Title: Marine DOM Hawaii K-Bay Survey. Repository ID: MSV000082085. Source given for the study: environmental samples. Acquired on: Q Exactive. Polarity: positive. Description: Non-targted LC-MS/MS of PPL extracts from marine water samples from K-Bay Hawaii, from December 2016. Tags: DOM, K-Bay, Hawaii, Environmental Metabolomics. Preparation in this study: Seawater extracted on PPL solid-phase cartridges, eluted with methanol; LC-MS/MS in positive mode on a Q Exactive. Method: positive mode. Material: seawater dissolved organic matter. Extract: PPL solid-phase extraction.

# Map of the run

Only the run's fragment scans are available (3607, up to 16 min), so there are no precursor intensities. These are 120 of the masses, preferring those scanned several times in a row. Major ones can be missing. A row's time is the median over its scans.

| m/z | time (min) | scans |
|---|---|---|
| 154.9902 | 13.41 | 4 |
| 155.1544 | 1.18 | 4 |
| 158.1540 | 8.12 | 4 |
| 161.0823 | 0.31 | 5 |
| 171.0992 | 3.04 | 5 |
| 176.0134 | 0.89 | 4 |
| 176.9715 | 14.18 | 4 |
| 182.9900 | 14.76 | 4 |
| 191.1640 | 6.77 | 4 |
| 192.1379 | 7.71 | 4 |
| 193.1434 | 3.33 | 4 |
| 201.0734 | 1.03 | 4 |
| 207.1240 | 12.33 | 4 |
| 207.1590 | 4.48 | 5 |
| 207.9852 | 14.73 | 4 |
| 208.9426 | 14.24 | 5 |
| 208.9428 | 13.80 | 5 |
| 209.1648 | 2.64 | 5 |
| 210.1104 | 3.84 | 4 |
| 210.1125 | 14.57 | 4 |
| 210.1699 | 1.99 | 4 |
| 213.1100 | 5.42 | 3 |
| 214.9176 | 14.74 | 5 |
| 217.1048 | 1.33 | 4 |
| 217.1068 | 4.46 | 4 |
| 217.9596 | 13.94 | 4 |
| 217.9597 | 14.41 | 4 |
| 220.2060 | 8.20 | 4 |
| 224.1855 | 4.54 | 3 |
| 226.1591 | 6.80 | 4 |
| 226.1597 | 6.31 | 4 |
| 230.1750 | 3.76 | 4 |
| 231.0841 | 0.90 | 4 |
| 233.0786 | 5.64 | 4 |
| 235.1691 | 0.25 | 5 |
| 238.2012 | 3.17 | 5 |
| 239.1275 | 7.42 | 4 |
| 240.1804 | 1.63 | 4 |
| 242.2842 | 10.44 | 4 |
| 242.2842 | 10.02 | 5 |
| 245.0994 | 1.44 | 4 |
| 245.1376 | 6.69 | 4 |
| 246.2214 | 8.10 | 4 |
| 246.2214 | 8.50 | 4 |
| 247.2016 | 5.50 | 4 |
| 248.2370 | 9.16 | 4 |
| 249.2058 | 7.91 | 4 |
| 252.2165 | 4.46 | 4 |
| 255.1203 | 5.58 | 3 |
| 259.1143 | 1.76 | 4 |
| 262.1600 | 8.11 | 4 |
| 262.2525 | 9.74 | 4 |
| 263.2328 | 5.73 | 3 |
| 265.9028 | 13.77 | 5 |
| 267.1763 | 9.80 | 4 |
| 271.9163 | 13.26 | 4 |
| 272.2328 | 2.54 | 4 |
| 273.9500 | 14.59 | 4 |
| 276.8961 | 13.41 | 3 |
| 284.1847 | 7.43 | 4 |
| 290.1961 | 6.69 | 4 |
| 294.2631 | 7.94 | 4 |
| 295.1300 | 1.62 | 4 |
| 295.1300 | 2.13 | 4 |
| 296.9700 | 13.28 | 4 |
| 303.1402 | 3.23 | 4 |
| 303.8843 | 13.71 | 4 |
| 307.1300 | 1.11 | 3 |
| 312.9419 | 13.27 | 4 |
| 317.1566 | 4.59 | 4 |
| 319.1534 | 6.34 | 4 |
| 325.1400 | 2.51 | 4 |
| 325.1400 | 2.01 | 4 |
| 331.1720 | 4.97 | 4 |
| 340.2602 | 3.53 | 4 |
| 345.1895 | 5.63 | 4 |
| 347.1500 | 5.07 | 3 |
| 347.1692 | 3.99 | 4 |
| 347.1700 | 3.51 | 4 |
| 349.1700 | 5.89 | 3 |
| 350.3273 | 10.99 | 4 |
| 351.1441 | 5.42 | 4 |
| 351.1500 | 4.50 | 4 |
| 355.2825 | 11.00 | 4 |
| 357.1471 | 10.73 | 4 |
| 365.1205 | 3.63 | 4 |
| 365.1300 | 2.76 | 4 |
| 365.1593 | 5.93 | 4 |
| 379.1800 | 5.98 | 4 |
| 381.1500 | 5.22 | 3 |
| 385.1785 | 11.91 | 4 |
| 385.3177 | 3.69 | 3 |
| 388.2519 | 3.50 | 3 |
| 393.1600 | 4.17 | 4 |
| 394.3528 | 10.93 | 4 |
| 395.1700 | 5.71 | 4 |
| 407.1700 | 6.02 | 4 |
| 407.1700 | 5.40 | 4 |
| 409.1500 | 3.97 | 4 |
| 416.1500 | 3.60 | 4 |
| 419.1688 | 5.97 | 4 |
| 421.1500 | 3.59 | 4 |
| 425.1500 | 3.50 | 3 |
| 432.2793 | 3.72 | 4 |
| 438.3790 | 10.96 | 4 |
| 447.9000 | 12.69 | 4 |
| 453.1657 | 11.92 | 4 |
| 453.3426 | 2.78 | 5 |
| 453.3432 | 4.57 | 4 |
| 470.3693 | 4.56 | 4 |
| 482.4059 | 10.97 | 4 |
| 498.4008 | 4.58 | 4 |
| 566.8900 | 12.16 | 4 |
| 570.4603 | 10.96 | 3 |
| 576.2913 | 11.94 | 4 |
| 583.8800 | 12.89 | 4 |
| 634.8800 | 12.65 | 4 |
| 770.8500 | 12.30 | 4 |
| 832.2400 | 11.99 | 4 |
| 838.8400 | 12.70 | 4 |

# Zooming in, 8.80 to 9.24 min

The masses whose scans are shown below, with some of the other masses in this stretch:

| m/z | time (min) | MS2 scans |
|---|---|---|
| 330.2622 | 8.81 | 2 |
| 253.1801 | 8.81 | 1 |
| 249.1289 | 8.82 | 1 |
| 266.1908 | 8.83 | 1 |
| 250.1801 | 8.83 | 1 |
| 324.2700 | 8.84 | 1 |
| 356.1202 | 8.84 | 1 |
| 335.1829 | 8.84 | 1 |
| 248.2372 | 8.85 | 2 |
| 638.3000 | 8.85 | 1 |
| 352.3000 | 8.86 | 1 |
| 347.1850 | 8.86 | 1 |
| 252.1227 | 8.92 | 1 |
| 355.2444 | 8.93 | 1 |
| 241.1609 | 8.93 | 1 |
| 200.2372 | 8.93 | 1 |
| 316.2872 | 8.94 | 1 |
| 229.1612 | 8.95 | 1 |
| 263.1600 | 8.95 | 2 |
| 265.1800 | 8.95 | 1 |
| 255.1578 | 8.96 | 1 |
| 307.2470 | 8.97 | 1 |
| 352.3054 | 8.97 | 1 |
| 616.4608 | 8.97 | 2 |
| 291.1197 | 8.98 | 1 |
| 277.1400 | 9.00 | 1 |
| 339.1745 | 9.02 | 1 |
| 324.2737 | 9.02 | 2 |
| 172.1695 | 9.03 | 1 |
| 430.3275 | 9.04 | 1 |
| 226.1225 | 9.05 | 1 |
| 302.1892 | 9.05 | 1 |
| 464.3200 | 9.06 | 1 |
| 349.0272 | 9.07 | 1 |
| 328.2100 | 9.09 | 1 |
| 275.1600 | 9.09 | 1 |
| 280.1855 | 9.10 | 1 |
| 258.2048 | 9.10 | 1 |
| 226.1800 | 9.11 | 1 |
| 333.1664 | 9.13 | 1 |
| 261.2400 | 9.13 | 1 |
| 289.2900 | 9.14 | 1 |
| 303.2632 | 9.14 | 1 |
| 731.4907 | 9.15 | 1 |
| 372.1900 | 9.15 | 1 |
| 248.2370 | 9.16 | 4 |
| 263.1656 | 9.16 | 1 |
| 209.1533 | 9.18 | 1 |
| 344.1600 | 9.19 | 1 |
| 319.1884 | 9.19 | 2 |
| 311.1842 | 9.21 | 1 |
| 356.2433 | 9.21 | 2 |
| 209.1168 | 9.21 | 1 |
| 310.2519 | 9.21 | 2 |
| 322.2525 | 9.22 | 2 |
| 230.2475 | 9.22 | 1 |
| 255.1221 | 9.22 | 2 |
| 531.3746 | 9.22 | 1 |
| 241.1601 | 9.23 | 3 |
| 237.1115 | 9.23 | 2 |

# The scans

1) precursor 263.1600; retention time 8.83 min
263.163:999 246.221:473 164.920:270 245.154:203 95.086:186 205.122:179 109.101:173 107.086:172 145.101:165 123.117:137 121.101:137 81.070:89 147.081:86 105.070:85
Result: Fragments with one fitting formula: 123.117 C9H15+, 121.101 C9H13+, 109.101 C8H13+, 107.086 C8H11+, 95.086 C7H11+, 81.070 C6H9+. Formula: undetermined. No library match.

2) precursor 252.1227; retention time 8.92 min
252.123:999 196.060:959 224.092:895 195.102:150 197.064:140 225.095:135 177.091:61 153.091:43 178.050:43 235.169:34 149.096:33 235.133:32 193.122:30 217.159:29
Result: Tentatively CCOC(=O)c1cc(C(=O)OCC)c(C)nc1C (C13H17NO4, [M+H]+). (p = 0.70).
Assigned peaks: 153.091 C9H13O2+ loss of C4H5NO2 | 177.091 C11H13O2+ loss of C2H5NO2 | 178.050 C9H8NO3+ loss of C4H10O | 195.102 C11H15O3+ loss of C2H3NO | 196.060 C9H10NO4+ loss of C4H8 | 224.092 C11H14NO4+ loss of C2H4 | 252.123 precursor
Candidates for C13H17NO4 [M+H]+, with the chance of each: CCOC(=O)c1cc(C(=O)OCC)c(C)nc1C (0.70) | diethyl 2-ethylpyridine-3,5-dicarboxylate, CCOC(=O)c1cnc(CC)c(C(=O)OCC)c1 (0.08) | something else (0.22)

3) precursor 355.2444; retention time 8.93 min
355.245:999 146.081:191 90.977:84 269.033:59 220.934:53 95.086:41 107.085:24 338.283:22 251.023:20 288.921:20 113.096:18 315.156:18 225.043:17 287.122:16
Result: Ion formula C18H36NaO5+; adduct and structure open. Another ion of the same compound would help confirm this.

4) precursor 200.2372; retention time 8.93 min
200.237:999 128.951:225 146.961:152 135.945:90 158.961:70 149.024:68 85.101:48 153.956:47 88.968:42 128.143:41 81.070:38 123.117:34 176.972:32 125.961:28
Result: Best ion formula, uncertain: C13H30N+. This spectrum alone may not be enough to confirm it.

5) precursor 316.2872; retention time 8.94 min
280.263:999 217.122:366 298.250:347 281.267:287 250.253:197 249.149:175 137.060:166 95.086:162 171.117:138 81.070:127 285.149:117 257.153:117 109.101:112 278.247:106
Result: Fragments with one fitting formula: 109.101 C8H13+, 95.086 C7H11+, 81.070 C6H9+. Formula: undetermined. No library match.

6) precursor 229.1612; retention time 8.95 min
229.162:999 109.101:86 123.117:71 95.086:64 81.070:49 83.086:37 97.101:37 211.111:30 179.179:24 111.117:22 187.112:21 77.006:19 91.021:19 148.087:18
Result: Best ion formula, uncertain: C13H25OS+. (p = 0.67).
Assigned peaks: 77.006 C2H5OS+ loss of C11H20 | 81.070 C6H9+ loss of C7H16OS | 83.086 C6H11+ loss of C7H14OS | 91.021 C3H7OS+ loss of C10H18 | 95.086 C7H11+ loss of C6H14OS | 97.101 C7H13+ loss of C6H12OS | 109.101 C8H13+ loss of C5H12OS | 111.117 C8H15+ loss of C5H10OS | 123.117 C9H15+ loss of C4H10OS | 179.179 C13H23+ loss of H2OS | 229.162 precursor

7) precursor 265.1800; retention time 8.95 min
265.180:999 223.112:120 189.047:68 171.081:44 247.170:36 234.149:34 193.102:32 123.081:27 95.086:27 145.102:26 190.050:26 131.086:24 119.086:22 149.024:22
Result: Ion formula C16H25O3+; adduct and structure open. This scan alone may not settle the call.

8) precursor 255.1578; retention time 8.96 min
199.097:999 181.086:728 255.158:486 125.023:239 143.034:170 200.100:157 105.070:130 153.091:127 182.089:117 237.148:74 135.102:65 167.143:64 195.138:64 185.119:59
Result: Best ion formula, uncertain: C14H23O4+. This scan alone may not settle the call. (p = 0.79).
Assigned peaks: 105.070 C8H9+ loss of C6H14O4 | 125.023 C6H5O3+ loss of C8H18O | 135.102 C6H15O3+ loss of C8H8O | 143.034 C6H7O4+ loss of C8H16 | 153.091 C9H13O2+ loss of C5H10O2 | 167.143 C11H19O+ loss of C3H4O3 | 181.086 C10H13O3+ loss of C4H10O | 195.138 C12H19O2+ loss of C2H4O2 | 199.097 C10H15O4+ loss of C4H8 | 237.148 C14H21O3+ loss of H2O | 255.158 precursor

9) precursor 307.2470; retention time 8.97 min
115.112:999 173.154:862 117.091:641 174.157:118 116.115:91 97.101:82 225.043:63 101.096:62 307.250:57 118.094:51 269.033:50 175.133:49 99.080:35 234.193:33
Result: C16H35O5+; most likely C16H34O5 as [M+H]+. No structure assigned. (p = 0.96).
Assigned peaks: 97.101 C7H13+ | 101.096 C6H13O+ | 115.112 C7H15O+ loss of C9H20O4 | 117.091 C6H13O2+ loss of C10H22O3 | 173.154 C10H21O2+ loss of C6H14O3 | 175.133 C9H19O3+ loss of C7H16O2 | 307.250 precursor

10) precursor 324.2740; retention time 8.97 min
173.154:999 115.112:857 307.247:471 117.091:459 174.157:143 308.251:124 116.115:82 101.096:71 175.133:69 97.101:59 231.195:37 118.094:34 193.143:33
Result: Comes out with scan 9, and the two masses fit one molecule, C16H34O5, as [M+H]+ there and [M+NH4]+ here. The ion is then C16H38NO5+.
Assigned peaks: 97.101 C7H13+ | 101.096 C6H13O+ | 115.112 C7H15O+ | 117.091 C6H13O2+ | 173.154 C10H21O2+ | 175.133 C9H19O3+ | 307.247 C16H35O5+ loss of NH3
Candidates for C16H34O5 [M+NH4]+, with the chance of each: CCCCOCC(C)OCC(C)OCC(C)OCC(C)O (0.45) | 3-[3-[3-(3-butoxypropoxy)propoxy]propoxy]propan-1-ol, CCCCOCCCOCCCOCCCOCCCO (0.16) | 2-[2-[2-(2-butoxypropoxy)propoxy]propoxy]propan-1-ol, CCCCOC(C)COC(C)COC(C)COC(C)CO (0.04) | something else (0.35)

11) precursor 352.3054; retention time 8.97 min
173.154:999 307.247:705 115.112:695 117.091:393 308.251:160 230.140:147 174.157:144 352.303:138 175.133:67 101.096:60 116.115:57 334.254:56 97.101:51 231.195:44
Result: C18H42NO5+; most likely C18H38O5 as [M+NH4]+. No structure assigned. (p = 0.86).
Assigned peaks: 97.101 C7H13+ | 101.096 C6H13O+ | 115.112 C7H15O+ | 117.091 C6H13O2+ | 173.154 C10H21O2+ | 175.133 C9H19O3+ | 307.247 C16H35O5+ loss of C2H7N | 352.303 precursor
Candidates for C18H38O5 [M+NH4]+, with the chance of each: 1-[2-[2-[2-(2-ethoxypropoxy)propoxy]propoxy]propoxy]butane, CCCCOCC(C)OCC(C)OCC(C)OCC(C)OCC (0.14) | something else (0.86)

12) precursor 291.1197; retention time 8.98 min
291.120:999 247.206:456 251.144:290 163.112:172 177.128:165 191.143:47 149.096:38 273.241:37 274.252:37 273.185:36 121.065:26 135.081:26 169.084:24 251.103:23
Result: Best ion formula, uncertain: C14H20NaO5+. This spectrum alone may not be enough to confirm it.

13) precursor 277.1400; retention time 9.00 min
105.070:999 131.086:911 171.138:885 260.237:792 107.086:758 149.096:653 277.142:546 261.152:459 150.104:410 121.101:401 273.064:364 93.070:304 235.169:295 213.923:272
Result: Best ion formula, uncertain: C14H22NaO4+. Another ion of the same compound would help confirm this. (p = 0.72).
Assigned peaks: 93.070 C7H9+ loss of C7H13NaO4 | 105.070 C8H9+ loss of C6H13NaO4 | 107.086 C8H11+ loss of C6H11NaO4 | 121.101 C9H13+ loss of C5H9NaO4 | 131.086 C10H11+ | 149.096 C10H13O+ loss of C4H9NaO3 | 150.104 C10H14O+• | 171.138 C10H19O2+ loss of C4H3NaO2 | 277.142 precursor

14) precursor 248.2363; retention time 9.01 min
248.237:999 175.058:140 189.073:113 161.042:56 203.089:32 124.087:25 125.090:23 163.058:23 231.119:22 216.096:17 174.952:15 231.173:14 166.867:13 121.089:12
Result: Formula: undetermined. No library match.

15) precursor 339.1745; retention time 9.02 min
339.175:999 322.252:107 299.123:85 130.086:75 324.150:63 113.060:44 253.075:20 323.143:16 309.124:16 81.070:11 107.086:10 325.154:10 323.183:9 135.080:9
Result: Fragments with one fitting formula: 107.086 C8H11+, 81.070 C6H9+. Formula: undetermined. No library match.

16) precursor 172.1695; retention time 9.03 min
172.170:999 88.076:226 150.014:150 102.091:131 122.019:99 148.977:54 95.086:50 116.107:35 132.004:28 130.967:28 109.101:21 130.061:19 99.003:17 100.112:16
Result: Tentatively Decanamide, CCCCCCCCCC(N)=O (C10H21NO, [M+H]+). (p = 0.67).
Assigned peaks: 88.076 C4H10NO+ loss of C6H12 | 95.086 C7H11+ | 100.112 C6H14N+ loss of C4H8O | 102.091 C5H12NO+ loss of C5H10 | 109.101 C8H13+ | 116.107 C6H14NO+ loss of C4H8 | 172.170 precursor
Candidates for C10H21NO [M+H]+, with the chance of each: Decanamide, CCCCCCCCCC(N)=O (0.67) | something else (0.33)

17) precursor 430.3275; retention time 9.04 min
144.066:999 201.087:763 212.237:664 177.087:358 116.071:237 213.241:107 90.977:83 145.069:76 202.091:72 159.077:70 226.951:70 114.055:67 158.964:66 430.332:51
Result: Fragments with one fitting formula: 144.066 C6H10NO3+, 116.071 C5H10NO2+, 114.055 C5H8NO2+. Candidate ion formulas, none certain: C22H44N3O5+, score 0.31. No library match.

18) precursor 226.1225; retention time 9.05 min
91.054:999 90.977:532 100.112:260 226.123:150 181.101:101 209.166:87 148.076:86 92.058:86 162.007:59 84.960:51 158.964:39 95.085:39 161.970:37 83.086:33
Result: Ion formula C15H16NO+; adduct and structure open. (p = 1.00).
Assigned peaks: 91.054 C7H7+ loss of C8H9NO | 148.076 C9H10NO+ loss of C6H6 | 181.101 C14H13+ loss of CH3NO | 226.123 precursor

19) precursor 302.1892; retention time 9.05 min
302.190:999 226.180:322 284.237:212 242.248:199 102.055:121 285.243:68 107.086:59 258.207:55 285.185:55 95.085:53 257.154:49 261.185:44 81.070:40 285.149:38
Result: Fragments with one fitting formula: 107.086 C8H11+, 102.055 C4H8NO2+, 95.085 C7H11+, 81.070 C6H9+. Formula: undetermined. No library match.

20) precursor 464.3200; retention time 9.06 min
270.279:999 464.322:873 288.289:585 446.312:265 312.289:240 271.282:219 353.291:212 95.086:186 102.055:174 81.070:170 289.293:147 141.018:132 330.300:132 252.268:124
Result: C23H46NO8+; most likely C23H45NO8 as [M+H]+. No structure assigned. (p = 0.84).
Assigned peaks: 81.070 C6H9+ | 95.086 C7H11+ | 102.055 C4H8NO2+ | 141.018 C6H5O4+ | 252.268 C17H34N+ | 270.279 C17H36NO+ loss of C6H10O7 | 288.289 C17H38NO2+ loss of C6H8O6 | 312.289 C19H38NO2+ loss of C4H8O6 | 330.300 C19H40NO3+ loss of C4H6O5 | 446.312 C23H44NO7+ loss of H2O | 464.322 precursor

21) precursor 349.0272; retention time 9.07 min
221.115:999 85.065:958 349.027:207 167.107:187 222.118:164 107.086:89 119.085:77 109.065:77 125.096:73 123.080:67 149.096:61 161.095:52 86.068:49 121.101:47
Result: Fragments with one fitting formula: 119.085 C9H11+, 107.086 C8H11+. Formula: undetermined. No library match.

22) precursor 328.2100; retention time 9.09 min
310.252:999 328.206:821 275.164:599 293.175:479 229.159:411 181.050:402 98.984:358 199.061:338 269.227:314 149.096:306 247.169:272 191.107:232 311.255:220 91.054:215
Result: C17H30NO5+; most likely C17H26O5 as [M+NH4]+. No structure assigned. This scan alone may not settle the call. (p = 0.74).
Assigned peaks: 91.054 C7H7+ | 149.096 C10H13O+ loss of C7H17NO4 | 199.061 C9H11O5+ loss of C8H19N | 229.159 C16H21O+ | 247.169 C16H23O2+ | 275.164 C17H23O3+ loss of 2 H2O + NH3 | 293.175 C17H25O4+ loss of H2O + NH3

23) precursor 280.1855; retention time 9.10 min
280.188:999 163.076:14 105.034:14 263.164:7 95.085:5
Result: Reads as inorganic or metal-containing ion. This scan alone may not settle the call. (p = 0.57)

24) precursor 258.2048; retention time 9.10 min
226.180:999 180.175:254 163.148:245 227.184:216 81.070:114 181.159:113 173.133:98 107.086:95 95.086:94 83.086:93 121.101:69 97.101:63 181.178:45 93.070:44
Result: C14H28NO3+; most likely C14H27NO3 as [M+H]+. No structure assigned. (p = 0.90).
Assigned peaks: 81.070 C6H9+ loss of C8H19NO3 | 83.086 C6H11+ loss of C8H17NO3 | 93.070 C7H9+ | 95.086 C7H11+ loss of C7H17NO3 | 97.101 C7H13+ loss of C7H15NO3 | 107.086 C8H11+ | 121.101 C9H13+ | 163.148 C12H19+ | 173.133 C13H17+ | 180.175 C12H22N+ loss of C2H6O3 | 181.159 C12H21O+ loss of C2H7NO2 | 226.180 C13H24NO2+ loss of CH4O

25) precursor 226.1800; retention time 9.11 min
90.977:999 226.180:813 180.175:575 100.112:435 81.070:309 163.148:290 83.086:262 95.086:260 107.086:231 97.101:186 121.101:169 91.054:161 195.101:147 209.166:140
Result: Best ion formula, uncertain: C13H24NO2+. (p = 0.88).
Assigned peaks: 81.070 C6H9+ loss of C7H15NO2 | 83.086 C6H11+ loss of C7H13NO2 | 91.054 C7H7+ | 95.086 C7H11+ loss of C6H13NO2 | 97.101 C7H13+ loss of C6H11NO2 | 100.112 C6H14N+ loss of C7H10O2 | 107.086 C8H11+ loss of C5H13NO2 | 121.101 C9H13+ loss of C4H11NO2 | 163.148 C12H19+ loss of CH5NO2 | 180.175 C12H22N+ loss of CH2O2 | 226.180 precursor

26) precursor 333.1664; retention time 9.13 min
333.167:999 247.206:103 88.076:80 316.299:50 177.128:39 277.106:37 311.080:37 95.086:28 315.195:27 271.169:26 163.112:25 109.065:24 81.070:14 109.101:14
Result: Best ion formula, uncertain: C17H26NaO5+. This scan alone may not settle the call.

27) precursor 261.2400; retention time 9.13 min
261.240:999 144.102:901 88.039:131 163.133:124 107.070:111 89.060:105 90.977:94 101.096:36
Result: Formula: undetermined. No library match.

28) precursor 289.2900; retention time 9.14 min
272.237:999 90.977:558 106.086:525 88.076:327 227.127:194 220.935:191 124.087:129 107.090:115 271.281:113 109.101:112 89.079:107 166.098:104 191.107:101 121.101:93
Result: Precursor loses H2O to 271.281. Fragments with one fitting formula: 121.101 C9H13+, 109.101 C8H13+, 88.076 C4H10NO+. Formula: undetermined. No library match.

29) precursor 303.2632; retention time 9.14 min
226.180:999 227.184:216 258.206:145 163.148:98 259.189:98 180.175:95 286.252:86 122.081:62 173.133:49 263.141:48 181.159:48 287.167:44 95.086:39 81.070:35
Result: Best ion formula, uncertain: C16H35N2O3+. (p = 0.60).
Assigned peaks: 122.081 C4H12NO3+ loss of C12H23N | 163.148 C12H19+ | 226.180 C13H24NO2+ | 258.206 C14H28NO3+ loss of C2H7N

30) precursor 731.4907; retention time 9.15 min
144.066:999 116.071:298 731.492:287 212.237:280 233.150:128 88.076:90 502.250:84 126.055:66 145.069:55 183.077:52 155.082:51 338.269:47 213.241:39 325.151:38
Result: Fragments with one fitting formula: 144.066 C6H10NO3+, 116.071 C5H10NO2+, 88.076 C4H10NO+. Formula: undetermined. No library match.

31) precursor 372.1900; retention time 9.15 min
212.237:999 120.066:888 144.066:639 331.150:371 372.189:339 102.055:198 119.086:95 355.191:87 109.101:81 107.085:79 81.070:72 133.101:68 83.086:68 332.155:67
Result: Fragments with one fitting formula: 144.066 C6H10NO3+, 133.101 C10H13+, 120.066 C4H10NO3+, 119.086 C9H11+, 109.101 C8H13+, 107.085 C8H11+, 102.055 C4H8NO2+, 83.086 C6H11+, 81.070 C6H9+. Formula: undetermined. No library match.

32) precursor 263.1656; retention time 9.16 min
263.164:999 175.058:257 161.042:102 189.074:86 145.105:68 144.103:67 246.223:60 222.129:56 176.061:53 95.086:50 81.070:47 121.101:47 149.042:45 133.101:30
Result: C16H23O3+; most likely C16H22O3 as [M+H]+. No structure assigned.

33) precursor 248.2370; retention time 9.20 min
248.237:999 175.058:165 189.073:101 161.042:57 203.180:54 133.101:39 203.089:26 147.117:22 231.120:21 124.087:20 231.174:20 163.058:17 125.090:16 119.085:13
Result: Precursor loses C2H7N to 203.180. Fragments with one fitting formula: 147.117 C11H15+, 133.101 C10H13+, 119.085 C9H11+. Formula: undetermined. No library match.

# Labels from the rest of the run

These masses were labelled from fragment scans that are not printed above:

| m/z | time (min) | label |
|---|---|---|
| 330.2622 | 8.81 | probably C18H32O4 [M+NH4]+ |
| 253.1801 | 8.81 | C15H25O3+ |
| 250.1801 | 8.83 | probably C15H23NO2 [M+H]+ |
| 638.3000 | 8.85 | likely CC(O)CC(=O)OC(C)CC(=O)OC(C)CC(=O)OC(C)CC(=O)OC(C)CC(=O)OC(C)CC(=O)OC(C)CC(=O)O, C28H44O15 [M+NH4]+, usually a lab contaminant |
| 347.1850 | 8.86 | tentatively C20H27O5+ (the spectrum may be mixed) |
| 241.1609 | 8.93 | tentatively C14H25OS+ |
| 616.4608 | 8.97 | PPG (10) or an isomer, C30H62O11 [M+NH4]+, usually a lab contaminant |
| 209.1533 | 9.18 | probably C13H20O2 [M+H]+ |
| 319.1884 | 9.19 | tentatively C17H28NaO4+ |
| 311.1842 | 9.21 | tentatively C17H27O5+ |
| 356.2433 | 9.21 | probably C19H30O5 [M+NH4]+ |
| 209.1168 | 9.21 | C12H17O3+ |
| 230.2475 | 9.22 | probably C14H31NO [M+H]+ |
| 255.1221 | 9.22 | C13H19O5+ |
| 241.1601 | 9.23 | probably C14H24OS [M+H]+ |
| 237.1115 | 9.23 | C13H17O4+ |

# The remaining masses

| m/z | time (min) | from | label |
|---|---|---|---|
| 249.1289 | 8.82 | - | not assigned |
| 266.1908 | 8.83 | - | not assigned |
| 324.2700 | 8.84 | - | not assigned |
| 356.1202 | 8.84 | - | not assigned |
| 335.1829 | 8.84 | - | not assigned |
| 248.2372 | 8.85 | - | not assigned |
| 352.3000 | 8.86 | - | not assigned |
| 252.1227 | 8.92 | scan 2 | tentatively CCOC(=O)c1cc(C(=O)OCC)c(C)nc1C, C13H17NO4 [M+H]+ |
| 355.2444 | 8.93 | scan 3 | probably C18H36NaO5+ |
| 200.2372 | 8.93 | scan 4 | tentatively C13H30N+ |
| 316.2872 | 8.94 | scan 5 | not assigned |
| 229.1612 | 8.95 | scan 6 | tentatively C13H25OS+ |
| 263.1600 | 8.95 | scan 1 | not assigned |
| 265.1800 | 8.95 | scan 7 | probably C16H25O3+ |
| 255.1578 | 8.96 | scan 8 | tentatively C14H23O4+ |
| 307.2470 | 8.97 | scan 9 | probably C16H34O5 [M+H]+ |
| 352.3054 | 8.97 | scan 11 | probably C18H38O5 [M+NH4]+ |
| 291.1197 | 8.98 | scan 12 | tentatively C14H20NaO5+ |
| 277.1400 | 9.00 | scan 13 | tentatively C14H22NaO4+ |
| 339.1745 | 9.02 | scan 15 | not assigned |
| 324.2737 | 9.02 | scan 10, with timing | probably [M+NH4]+ of the molecule that gives 307.2470 (C16H34O5) |
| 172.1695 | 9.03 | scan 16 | tentatively Decanamide, C10H21NO [M+H]+ |
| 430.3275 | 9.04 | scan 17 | not assigned |
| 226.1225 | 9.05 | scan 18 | C15H16NO+ |
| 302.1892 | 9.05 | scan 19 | not assigned |
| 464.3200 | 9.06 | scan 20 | probably C23H45NO8 [M+H]+ |
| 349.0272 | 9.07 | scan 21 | not assigned |
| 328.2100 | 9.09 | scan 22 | probably C17H26O5 [M+NH4]+ |
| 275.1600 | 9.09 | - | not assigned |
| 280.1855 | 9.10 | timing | probably [M+Na]+ of the molecule that gives 258.2048 (C14H27NO3) |
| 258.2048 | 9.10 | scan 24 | probably C14H27NO3 [M+H]+ |
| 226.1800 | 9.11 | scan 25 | tentatively C13H24NO2+ |
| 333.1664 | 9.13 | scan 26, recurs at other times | tentatively C17H26NaO5+ (perhaps background, or a peak's tail) |
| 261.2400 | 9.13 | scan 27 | not assigned |
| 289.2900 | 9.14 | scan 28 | not assigned |
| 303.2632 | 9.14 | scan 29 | tentatively C16H35N2O3+ |
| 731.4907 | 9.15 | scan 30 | not assigned |
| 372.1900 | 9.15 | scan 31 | not assigned |
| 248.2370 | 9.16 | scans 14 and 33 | not assigned |
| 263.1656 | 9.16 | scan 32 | probably C16H22O3 [M+H]+ |
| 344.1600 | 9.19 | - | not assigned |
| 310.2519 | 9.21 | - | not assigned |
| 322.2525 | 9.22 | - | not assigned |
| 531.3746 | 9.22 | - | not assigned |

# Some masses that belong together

- At 8.97 min, 2 masses probably come from one molecule, C16H34O5: 307.2470 [M+H]+ and 324.2737 [M+NH4]+.
- At 9.10 min, 2 masses probably come from one molecule, C14H27NO3: 258.2048 [M+H]+ and 280.1855 [M+Na]+.